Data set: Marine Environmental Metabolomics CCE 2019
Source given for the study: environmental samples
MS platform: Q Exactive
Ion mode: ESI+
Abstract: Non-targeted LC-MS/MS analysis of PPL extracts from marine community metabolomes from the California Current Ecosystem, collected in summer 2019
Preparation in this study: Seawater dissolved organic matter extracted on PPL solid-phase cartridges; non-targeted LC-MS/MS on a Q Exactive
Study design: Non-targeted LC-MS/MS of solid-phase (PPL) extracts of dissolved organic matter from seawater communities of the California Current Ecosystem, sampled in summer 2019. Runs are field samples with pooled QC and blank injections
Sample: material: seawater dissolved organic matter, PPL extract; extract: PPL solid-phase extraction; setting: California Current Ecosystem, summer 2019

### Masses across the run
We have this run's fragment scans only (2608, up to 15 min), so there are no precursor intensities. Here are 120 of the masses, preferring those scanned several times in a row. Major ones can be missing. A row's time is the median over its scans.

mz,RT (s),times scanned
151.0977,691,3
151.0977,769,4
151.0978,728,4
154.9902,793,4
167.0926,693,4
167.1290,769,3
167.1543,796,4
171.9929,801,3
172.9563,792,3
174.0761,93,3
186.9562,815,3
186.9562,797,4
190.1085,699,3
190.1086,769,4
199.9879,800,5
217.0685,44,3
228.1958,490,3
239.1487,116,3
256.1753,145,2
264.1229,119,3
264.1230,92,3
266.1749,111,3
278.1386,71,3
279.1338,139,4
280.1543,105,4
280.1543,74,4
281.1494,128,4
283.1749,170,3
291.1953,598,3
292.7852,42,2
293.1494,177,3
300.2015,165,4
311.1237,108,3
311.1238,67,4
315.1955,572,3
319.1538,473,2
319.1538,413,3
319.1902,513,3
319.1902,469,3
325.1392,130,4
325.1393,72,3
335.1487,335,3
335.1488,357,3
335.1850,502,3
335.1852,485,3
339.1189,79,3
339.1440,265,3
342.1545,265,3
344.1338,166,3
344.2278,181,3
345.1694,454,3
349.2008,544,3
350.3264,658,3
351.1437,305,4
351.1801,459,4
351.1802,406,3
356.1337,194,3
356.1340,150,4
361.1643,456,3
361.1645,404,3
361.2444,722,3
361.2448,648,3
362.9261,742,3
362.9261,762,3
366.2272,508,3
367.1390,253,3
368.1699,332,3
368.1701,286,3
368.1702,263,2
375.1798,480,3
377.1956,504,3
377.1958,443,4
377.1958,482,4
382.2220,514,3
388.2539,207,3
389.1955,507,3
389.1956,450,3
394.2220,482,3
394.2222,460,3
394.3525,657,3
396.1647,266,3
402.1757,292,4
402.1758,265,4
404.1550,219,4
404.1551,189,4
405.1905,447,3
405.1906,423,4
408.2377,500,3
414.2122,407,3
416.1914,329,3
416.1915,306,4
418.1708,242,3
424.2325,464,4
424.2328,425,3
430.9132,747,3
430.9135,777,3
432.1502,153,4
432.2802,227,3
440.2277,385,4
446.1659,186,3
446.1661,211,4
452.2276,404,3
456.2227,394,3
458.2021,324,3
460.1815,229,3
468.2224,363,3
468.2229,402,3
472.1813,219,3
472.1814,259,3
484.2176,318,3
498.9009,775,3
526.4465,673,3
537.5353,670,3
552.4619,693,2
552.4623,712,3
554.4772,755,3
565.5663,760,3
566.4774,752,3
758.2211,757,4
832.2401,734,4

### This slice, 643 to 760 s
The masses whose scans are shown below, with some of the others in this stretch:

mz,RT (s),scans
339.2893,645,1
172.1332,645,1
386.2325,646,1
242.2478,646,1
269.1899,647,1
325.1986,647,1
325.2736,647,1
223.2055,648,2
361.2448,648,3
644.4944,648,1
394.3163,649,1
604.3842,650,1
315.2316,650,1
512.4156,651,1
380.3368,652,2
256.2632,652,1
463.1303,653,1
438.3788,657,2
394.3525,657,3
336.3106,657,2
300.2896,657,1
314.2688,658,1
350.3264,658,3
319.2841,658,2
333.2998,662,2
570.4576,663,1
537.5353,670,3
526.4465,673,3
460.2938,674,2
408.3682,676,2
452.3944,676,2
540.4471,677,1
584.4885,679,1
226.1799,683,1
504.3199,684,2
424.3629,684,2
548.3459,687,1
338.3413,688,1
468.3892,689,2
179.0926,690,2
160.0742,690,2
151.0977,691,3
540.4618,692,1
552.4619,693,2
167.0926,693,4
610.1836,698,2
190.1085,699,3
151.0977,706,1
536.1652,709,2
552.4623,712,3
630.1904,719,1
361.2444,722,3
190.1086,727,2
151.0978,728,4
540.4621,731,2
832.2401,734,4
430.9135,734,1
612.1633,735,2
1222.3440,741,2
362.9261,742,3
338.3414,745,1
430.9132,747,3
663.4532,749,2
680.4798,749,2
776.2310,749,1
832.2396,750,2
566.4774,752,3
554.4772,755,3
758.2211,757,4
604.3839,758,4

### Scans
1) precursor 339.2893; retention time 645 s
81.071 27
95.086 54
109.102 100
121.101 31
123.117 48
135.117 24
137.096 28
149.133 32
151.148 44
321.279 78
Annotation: Composition C21H39O3+; not identified further. Confidence 0.99.
Assigned peaks: 81.071 C6H9+ | 95.086 C7H11+ | 109.102 C8H13+ | 121.101 C9H13+ | 123.117 C9H15+ | 135.117 C10H15+ | 137.096 C9H13O+ | 149.133 C11H17+ loss of C10H22O3 | 151.148 C11H19+ loss of C10H20O3 | 321.279 C21H37O2+ loss of H2O

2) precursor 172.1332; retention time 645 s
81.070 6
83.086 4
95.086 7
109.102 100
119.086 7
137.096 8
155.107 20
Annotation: Likely formula C9H14O2 ([M+NH4]+, ion C9H18NO2+). Confidence 0.83.
Assigned peaks: 81.070 C6H9+ loss of C3H9NO2 | 83.086 C6H11+ loss of C3H7NO2 | 95.086 C7H11+ loss of C2H7NO2 | 109.102 C8H13+ loss of CH5NO2 | 119.086 C9H11+ loss of 2 H2O + NH3 | 137.096 C9H13O+ loss of H2O + NH3 | 155.107 C9H15O2+ loss of NH3

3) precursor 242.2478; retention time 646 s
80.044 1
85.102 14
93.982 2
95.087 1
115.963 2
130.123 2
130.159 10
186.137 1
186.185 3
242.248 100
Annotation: Likely formula C15H31NO ([M+H]+, ion C15H32NO+). Confidence 0.94.
Assigned peaks: 85.102 C6H13+ loss of C9H19NO | 95.087 C7H11+ | 130.123 C7H16NO+ loss of C8H16 | 130.159 C8H20N+ loss of C7H12O | 186.185 C11H24NO+ loss of C4H8 | 242.248 C15H32NO+ precursor

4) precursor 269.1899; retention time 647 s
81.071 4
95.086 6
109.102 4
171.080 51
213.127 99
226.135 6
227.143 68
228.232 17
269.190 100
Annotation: Composition C19H25O+; not identified further. Confidence 0.99.
Assigned peaks: 81.071 C6H9+ loss of C13H16O | 95.086 C7H11+ loss of C12H14O | 109.102 C8H13+ loss of C11H12O | 171.080 C12H11O+ loss of C7H14 | 213.127 C15H17O+ loss of C4H8 | 227.143 C16H19O+ loss of C3H6 | 269.190 C19H25O+ precursor
Ranked candidates for C19H24O [M+H]+: CC1CCCC2(C)C1=CC(=O)c1cc(C(C)C)ccc12, p=11% | none of these, p=89%

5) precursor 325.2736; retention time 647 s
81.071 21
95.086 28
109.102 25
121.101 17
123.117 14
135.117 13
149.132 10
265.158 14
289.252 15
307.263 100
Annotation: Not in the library, but it fragments like FA 20:2 offset by +15.9949 = +O. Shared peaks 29, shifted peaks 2. Likely C20H36O3, observed as [M+H]+. The scaffold is a hypothesis.
Assigned peaks: 81.071 C6H9+ | 95.086 C7H11+ | 109.102 C8H13+ | 121.101 C9H13+ | 123.117 C9H15+ | 135.117 C10H15+ loss of C10H22O3 | 149.132 C11H17+ loss of C9H20O3 | 289.252 C20H33O+ loss of 2 H2O | 307.263 C20H35O2+ loss of H2O

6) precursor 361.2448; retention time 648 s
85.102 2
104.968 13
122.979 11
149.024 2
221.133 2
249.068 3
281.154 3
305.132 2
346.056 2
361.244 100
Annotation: Low-mass fragments fit 85.102 C6H13+. No formula scored well. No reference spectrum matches.

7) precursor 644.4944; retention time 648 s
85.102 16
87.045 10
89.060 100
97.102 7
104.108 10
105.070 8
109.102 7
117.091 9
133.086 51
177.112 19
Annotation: Likely formula C32H66O11 ([M+NH4]+, ion C32H70NO11+). Confidence 0.97. Class: Organooxygen compounds.
Assigned peaks: 85.102 C6H13+ | 87.045 C4H7O2+ | 89.060 C4H9O2+ | 97.102 C7H13+ | 105.070 C8H9+ | 109.102 C8H13+ | 117.091 C6H13O2+ | 133.086 C6H13O3+ | 177.112 C8H17O4+
Ranked candidates for C32H66O11 [M+NH4]+: CCCCCCCCCCCCOCCOCCOCCOCCOCCOCCOCCOCCOCCOCCO, p=59% | CC(C)CC(C)CC(CC(C)C)OCCOCCOCCOCCOCCOCCOCCOCCOCCOCCO, p=3% | none of these, p=38%

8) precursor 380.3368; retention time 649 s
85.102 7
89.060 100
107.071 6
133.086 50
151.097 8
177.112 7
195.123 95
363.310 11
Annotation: [M+NH4]+ of C20H42O5; a weak lead is 3,6,9,12-Tetraoxatetracosan-1-ol, CCCCCCCCCCCCOCCOCCOCCOCCO or something close to it. Confidence 0.68. Class: Organooxygen compounds.
Assigned peaks: 85.102 C6H13+ | 107.071 C4H11O3+ | 151.097 C6H15O4+ | 195.123 C8H19O5+ loss of C12H27N

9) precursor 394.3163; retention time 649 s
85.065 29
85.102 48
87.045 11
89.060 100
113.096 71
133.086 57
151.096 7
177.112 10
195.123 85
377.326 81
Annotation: Likely formula C20H40O6 ([M+NH4]+, ion C20H44NO6+). Confidence 0.96.
Assigned peaks: 85.065 C5H9O+ | 85.102 C6H13+ | 87.045 C4H7O2+ | 89.060 C4H9O2+ | 113.096 C7H13O+ | 133.086 C6H13O3+ | 151.096 C6H15O4+ | 177.112 C8H17O4+ | 195.123 C8H19O5+ loss of C12H25NO

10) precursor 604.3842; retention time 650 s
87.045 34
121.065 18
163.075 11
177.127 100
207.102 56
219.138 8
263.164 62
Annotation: Likely Cc1cc(CCC(=O)OCCOCCOCCOC(=O)CCc2cc(C)c(O)c(C(C)(C)C)c2)cc(C(C)(C)C)c1O (C34H50O8, [M+NH4]+). Confidence 0.85. Class: Benzene and substituted derivatives.
Assigned peaks: 87.045 C4H7O2+ | 121.065 C8H9O+ | 163.075 C10H11O2+ | 177.127 C12H17O+ (*Cc1cc(C)c(O)c(C(C)(C)C)c1) | 207.102 C12H15O3+ | 219.138 C14H19O2+ (*C(=O)CCc1cc(C)c(O)c(C(C)(C)C)c1) | 263.164 C16H23O3+ (*CCOC(=O)CCc1cc(C)c(O)c(C(C)(C)C)c1)
Ranked candidates for C34H50O8 [M+NH4]+: Cc1cc(CCC(=O)OCCOCCOCCOC(=O)CCc2cc(C)c(O)c(C(C)(C)C)c2)cc(C(C)(C)C)c1O, p=85% | none of these, p=15%

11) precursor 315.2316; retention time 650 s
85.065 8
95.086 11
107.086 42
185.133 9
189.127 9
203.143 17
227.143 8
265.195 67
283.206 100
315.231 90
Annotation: Composition C21H31O2+; not identified further. Confidence 1.00.
Assigned peaks: 85.065 C5H9O+ | 95.086 C7H11+ | 107.086 C8H11+ | 185.133 C14H17+ loss of C7H14O2 | 189.127 C13H17O+ loss of C8H14O | 203.143 C14H19O+ loss of C7H12O | 227.143 C16H19O+ loss of C5H12O | 265.195 C20H25+ | 283.206 C20H27O+ loss of CH4O | 315.231 C21H31O2+ precursor

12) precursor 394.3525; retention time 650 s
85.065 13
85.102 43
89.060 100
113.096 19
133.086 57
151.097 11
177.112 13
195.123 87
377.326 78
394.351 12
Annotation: Likely formula C21H44O5 ([M+NH4]+, ion C21H48NO5+). Confidence 0.97. Class: Organooxygen compounds.
Assigned peaks: 85.065 C5H9O+ | 85.102 C6H13+ | 113.096 C7H13O+ | 151.097 C6H15O4+ | 195.123 C8H19O5+ loss of C13H29N | 394.351 C21H48NO5+ precursor
Ranked candidates for C21H44O5 [M+NH4]+: 2-[2-[2-(2-tridecoxyethoxy)ethoxy]ethoxy]ethanol, CCCCCCCCCCCCCOCCOCCOCCOCCO, p=39% | 2-[2-[2-[2-(11-methyldodecoxy)ethoxy]ethoxy]ethoxy]ethanol, CC(C)CCCCCCCCCCOCCOCCOCCOCCO, p=11% | CCCCCCCCCC(C)CCOCCOCCOCCOCCO (in silico), p=3% | none of these, p=47%

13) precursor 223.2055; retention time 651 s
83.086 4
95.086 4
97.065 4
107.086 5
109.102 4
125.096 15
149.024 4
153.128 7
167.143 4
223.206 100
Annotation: Likely formula C15H26O ([M+H]+, ion C15H27O+). Confidence 0.94.
Assigned peaks: 83.086 C6H11+ loss of C9H16O | 95.086 C7H11+ loss of C8H16O | 97.065 C6H9O+ loss of C9H18 | 107.086 C8H11+ loss of C7H16O | 109.102 C8H13+ loss of C7H14O | 125.096 C8H13O+ loss of C7H14 | 153.128 C10H17O+ loss of C5H10 | 167.143 C11H19O+ loss of C4H8 | 223.206 C15H27O+ precursor

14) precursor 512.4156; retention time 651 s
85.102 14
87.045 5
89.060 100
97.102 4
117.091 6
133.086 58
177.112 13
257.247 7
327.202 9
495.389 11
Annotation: Level 3: related to the [M+NH4]+ ion of Polidocanol, CCCCCCCCCCCCOCCOCCOCCOCCOCCOCCOCCOCCOCCO, with -C4H8O2 (-88.0524 Da). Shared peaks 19, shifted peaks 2. Ion C26H58NO8+, neutral C26H54O8. The scaffold is a hypothesis.
Assigned peaks: 85.102 C6H13+ | 87.045 C4H7O2+ | 89.060 C4H9O2+ | 97.102 C7H13+ | 117.091 C6H13O2+ | 133.086 C6H13O3+ | 177.112 C8H17O4+ | 327.202 C14H31O8+ loss of C12H27N

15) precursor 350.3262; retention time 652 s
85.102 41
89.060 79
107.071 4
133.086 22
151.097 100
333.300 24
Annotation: [M+NH4]+ of C19H40O4; a weak lead is 2-[2-(2-tridecoxyethoxy)ethoxy]ethanol, CCCCCCCCCCCCCOCCOCCOCCO or something close to it. Confidence 0.57. Class: Organooxygen compounds.
Assigned peaks: 85.102 C6H13+ | 107.071 C4H11O3+ | 151.097 C6H15O4+ loss of C13H29N | 333.300 C19H41O4+ loss of NH3

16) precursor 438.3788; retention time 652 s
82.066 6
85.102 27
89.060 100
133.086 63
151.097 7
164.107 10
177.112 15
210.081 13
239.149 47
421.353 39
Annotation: Likely formula C23H48O6 ([M+NH4]+, ion C23H52NO6+). Confidence 0.97.
Assigned peaks: 85.102 C6H13+ | 151.097 C6H15O4+ | 164.107 C10H14NO+ | 239.149 C10H23O6+ loss of C13H29N | 421.353 C23H49O6+ loss of NH3

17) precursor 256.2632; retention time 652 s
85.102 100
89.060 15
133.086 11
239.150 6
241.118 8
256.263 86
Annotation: Composition C16H34NO+; not identified further. Confidence 0.99.
Assigned peaks: 85.102 C6H13+ loss of C10H21NO | 256.263 C16H34NO+ precursor

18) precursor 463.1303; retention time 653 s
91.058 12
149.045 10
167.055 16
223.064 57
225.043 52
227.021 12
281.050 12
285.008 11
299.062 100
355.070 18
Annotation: C23H25F3N2O5S, [M+H-2H2O]+, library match (level 2). SMILES CC1CN(c2ccc(OC(F)(F)F)cc2)CC(C)N1S(=O)(=O)c1cccc2c1CC(C(=O)O)C2.
Assigned peaks: 91.058 C4H11S+ | 299.062 C16H13NO3S+• | 355.070 C19H10F3N2O2+

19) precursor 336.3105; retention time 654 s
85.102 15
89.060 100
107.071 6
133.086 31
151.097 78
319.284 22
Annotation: [M+NH4]+ of C18H38O4; probably Triethylene Glycol Monododecyl Ether, CCCCCCCCCCCCOCCOCCOCCO or a near isomer. Confidence 0.72. Class: Organooxygen compounds.
Assigned peaks: 85.102 C6H13+ | 107.071 C4H11O3+ | 151.097 C6H15O4+ loss of C12H27N

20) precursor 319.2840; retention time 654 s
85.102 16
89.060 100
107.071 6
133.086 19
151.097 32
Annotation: Comes out with scan 19, and together they fit one molecule, C18H38O4, as [M+NH4]+ there and [M+H]+ here. C18H38O4, [M+H]+: Triethylene Glycol Monododecyl Ether or an isomer (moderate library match). O(CCCCCCCCCCCC)CCOCCOCCO Chain isomers are possible.
Assigned peaks: 85.102 C6H13+ | 107.071 C4H11O3+ | 151.097 C6H15O4+ loss of C12H24

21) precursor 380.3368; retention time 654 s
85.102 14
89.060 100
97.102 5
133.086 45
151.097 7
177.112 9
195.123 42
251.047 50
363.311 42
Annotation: [M+NH4]+ of C20H42O5; probably 3,6,9,12-Tetraoxatetracosan-1-ol, CCCCCCCCCCCCOCCOCCOCCOCCO or a near isomer. Confidence 0.72. Class: Organooxygen compounds.
Assigned peaks: 85.102 C6H13+ | 97.102 C7H13+ | 151.097 C6H15O4+ | 195.123 C8H19O5+ loss of C12H27N | 363.311 C20H43O5+ loss of NH3

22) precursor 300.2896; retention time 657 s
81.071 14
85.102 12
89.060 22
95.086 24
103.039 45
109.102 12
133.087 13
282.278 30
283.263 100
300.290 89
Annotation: Composition C18H38NO2+; not identified further. Confidence 1.00. Class: Organonitrogen compounds.
Assigned peaks: 81.071 C6H9+ | 85.102 C6H13+ | 95.086 C7H11+ | 109.102 C8H13+ | 283.263 C18H35O2+ loss of NH3 | 300.290 C18H38NO2+ precursor

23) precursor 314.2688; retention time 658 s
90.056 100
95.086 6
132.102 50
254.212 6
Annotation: Likely formula C18H35NO3 ([M+H]+, ion C18H36NO3+). Confidence 0.96. Class: Carboxylic acids and derivatives.
Assigned peaks: 90.056 C3H8NO2+ | 95.086 C7H11+ | 132.102 C6H14NO2+ loss of C12H22O | 254.212 C15H28NO2+ loss of C3H8O

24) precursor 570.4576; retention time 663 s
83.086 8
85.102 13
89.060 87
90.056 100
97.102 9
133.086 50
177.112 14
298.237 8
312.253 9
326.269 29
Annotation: Composition C29H64NO9+; not identified further. Confidence 0.98. Class: Organooxygen compounds.
Assigned peaks: 83.086 C6H11+ | 85.102 C6H13+ | 89.060 C4H9O2+ | 97.102 C7H13+ | 133.086 C6H13O3+ | 177.112 C8H17O4+

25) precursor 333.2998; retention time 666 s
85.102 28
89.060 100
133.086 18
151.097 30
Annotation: This mass peaks at the same time as that of scan 15, and together they fit one molecule, C19H40O4, as [M+NH4]+ there and [M+H]+ here. The ion is then C19H41O4+.
Assigned peaks: 85.102 C6H13+ | 151.097 C6H15O4+ loss of C13H26

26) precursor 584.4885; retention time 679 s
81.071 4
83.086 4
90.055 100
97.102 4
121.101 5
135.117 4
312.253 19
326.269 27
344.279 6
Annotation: Tentative composition C34H66NO6+. Confidence 0.87. Class: Carboxylic acids and derivatives.
Assigned peaks: 81.071 C6H9+ | 83.086 C6H11+ | 90.055 C3H8NO2+ | 97.102 C7H13+ | 121.101 C9H13+ | 135.117 C10H15+ | 312.253 C18H34NO3+ | 326.269 C19H36NO3+ | 344.279 C19H38NO4+

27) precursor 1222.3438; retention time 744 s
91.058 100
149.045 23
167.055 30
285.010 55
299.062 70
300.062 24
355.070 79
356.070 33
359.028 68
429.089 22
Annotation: Likely siloxane background ion. Confidence 0.95.

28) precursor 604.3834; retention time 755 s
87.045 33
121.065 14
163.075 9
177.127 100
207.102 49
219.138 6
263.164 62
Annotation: Likely Cc1cc(CCC(=O)OCCOCCOCCOC(=O)CCc2cc(C)c(O)c(C(C)(C)C)c2)cc(C(C)(C)C)c1O (C34H50O8, [M+NH4]+). Confidence 0.85. Class: Benzene and substituted derivatives.
Assigned peaks: 87.045 C4H7O2+ | 121.065 C8H9O+ | 163.075 C10H11O2+ | 177.127 C12H17O+ (*Cc1cc(C)c(O)c(C(C)(C)C)c1) | 207.102 C12H15O3+ | 219.138 C14H19O2+ (*C(=O)CCc1cc(C)c(O)c(C(C)(C)C)c1) | 263.164 C16H23O3+ (*CCOC(=O)CCc1cc(C)c(O)c(C(C)(C)C)c1)
Ranked candidates for C34H50O8 [M+NH4]+: Cc1cc(CCC(=O)OCCOCCOCCOC(=O)CCc2cc(C)c(O)c(C(C)(C)C)c2)cc(C(C)(C)C)c1O, p=85% | none of these, p=15%

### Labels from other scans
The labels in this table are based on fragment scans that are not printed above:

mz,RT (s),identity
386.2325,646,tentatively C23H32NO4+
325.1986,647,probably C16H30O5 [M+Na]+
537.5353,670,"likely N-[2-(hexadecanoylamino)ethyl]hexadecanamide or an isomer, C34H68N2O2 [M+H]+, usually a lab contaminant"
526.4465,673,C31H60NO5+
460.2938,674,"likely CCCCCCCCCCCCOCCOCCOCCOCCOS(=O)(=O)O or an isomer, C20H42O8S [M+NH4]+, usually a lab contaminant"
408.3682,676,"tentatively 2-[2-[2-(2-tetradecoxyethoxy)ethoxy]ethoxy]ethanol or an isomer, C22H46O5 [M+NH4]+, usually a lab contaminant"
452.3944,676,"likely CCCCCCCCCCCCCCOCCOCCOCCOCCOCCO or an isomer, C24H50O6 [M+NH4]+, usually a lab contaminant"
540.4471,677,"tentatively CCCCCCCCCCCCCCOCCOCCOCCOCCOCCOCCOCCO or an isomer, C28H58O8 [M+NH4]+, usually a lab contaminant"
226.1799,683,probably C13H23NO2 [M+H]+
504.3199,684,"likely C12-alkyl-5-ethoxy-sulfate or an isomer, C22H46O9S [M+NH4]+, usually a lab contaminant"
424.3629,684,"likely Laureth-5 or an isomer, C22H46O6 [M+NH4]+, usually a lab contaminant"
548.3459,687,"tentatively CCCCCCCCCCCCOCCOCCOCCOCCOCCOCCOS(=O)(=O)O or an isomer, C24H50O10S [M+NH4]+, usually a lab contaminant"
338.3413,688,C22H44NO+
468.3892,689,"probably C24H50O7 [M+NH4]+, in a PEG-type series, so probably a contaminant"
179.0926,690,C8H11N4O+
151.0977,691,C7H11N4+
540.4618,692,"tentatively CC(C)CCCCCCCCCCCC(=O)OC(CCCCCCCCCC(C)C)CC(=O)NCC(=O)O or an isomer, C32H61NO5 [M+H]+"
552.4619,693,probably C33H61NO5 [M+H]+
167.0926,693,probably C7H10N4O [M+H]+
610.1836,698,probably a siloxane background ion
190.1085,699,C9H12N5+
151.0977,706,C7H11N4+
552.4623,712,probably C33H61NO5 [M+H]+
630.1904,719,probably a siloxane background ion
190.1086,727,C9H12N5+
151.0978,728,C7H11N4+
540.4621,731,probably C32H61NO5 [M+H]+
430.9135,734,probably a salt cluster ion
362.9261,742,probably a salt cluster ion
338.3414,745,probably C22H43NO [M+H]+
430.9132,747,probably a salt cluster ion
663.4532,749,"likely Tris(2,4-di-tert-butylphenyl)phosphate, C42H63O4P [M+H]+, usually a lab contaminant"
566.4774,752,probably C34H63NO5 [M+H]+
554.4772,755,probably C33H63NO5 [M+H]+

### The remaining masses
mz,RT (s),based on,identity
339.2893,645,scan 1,C21H39O3+
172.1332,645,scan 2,probably C9H14O2 [M+NH4]+
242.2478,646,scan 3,probably C15H31NO [M+H]+
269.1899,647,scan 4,C19H25O+
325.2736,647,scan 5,probably C20H36O3 [M+H]+
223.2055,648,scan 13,probably C15H26O [M+H]+
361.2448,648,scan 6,unlabelled
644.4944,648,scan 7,probably C32H66O11 [M+NH4]+
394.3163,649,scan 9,probably C20H40O6 [M+NH4]+
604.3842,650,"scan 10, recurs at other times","likely Cc1cc(CCC(=O)OCCOCCOCCOC(=O)CCc2cc(C)c(O)c(C(C)(C)C)c2)cc(C(C)(C)C)c1O, C34H50O8 [M+NH4]+, usually a lab contaminant (perhaps background, or a peak's tail)"
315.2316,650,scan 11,C21H31O2+
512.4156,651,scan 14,"probably C26H54O8 [M+NH4]+, in a PEG-type series, so probably a contaminant"
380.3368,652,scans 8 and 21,"likely 3,6,9,12-Tetraoxatetracosan-1-ol or an isomer, C20H42O5 [M+NH4]+, usually a lab contaminant"
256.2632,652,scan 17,C16H34NO+
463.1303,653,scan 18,"putatively CC1CN(c2ccc(OC(F)(F)F)cc2)CC(C)N1S(=O)(=O)c1cccc2c1CC(C(=O)O)C2, C23H25F3N2O5S [M+H-2H2O]+"
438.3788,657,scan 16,"probably C23H48O6 [M+NH4]+, in a PEG-type series, so probably a contaminant"
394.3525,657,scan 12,"probably C21H44O5 [M+NH4]+, in a PEG-type series, so probably a contaminant"
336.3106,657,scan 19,"likely Triethylene Glycol Monododecyl Ether or an isomer, C18H38O4 [M+NH4]+, usually a lab contaminant"
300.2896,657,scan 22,C18H38NO2+
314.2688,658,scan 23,probably C18H35NO3 [M+H]+
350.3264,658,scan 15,"tentatively 2-[2-(2-tridecoxyethoxy)ethoxy]ethanol or an isomer, C19H40O4 [M+NH4]+, usually a lab contaminant"
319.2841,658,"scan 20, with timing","probably [M+H]+ of the molecule that gives 336.3106 (likely Triethylene Glycol Monododecyl Ether or an isomer), usually a lab contaminant"
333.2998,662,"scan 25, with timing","probably [M+H]+ of the molecule that gives 350.3264 (tentatively 2-[2-(2-tridecoxyethoxy)ethoxy]ethanol or an isomer), usually a lab contaminant"
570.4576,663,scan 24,"C29H64NO9+, in a PEG-type series, so probably a contaminant"
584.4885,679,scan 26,tentatively C34H66NO6+
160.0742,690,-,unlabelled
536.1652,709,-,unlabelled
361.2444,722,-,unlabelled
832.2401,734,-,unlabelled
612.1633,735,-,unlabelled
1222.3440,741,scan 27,probably a siloxane background ion
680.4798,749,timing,"probably [M+NH4]+ of the molecule that gives 663.4532 (likely Tris(2,4-di-tert-butylphenyl)phosphate), usually a lab contaminant"
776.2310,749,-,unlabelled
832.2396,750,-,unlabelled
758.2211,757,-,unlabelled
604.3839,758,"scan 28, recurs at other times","likely Cc1cc(CCC(=O)OCCOCCOCCOC(=O)CCc2cc(C)c(O)c(C(C)(C)C)c2)cc(C(C)(C)C)c1O, C34H50O8 [M+NH4]+, usually a lab contaminant (perhaps background, or a peak's tail)"

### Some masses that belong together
- At 657 s, 2 masses probably come from one molecule, likely Triethylene Glycol Monododecyl Ether or an isomer (C18H38O4), usually a lab contaminant: 336.3106 [M+NH4]+ and 319.2841 [M+H]+.
- At 658 s, 2 masses probably come from one molecule, tentatively 2-[2-(2-tridecoxyethoxy)ethoxy]ethanol or an isomer (C19H40O4), usually a lab contaminant: 350.3264 [M+NH4]+ and 333.2998 [M+H]+.
- At 749 s, 2 masses probably come from one molecule, likely Tris(2,4-di-tert-butylphenyl)phosphate (C42H63O4P), usually a lab contaminant: 663.4532 [M+H]+ and 680.4798 [M+NH4]+.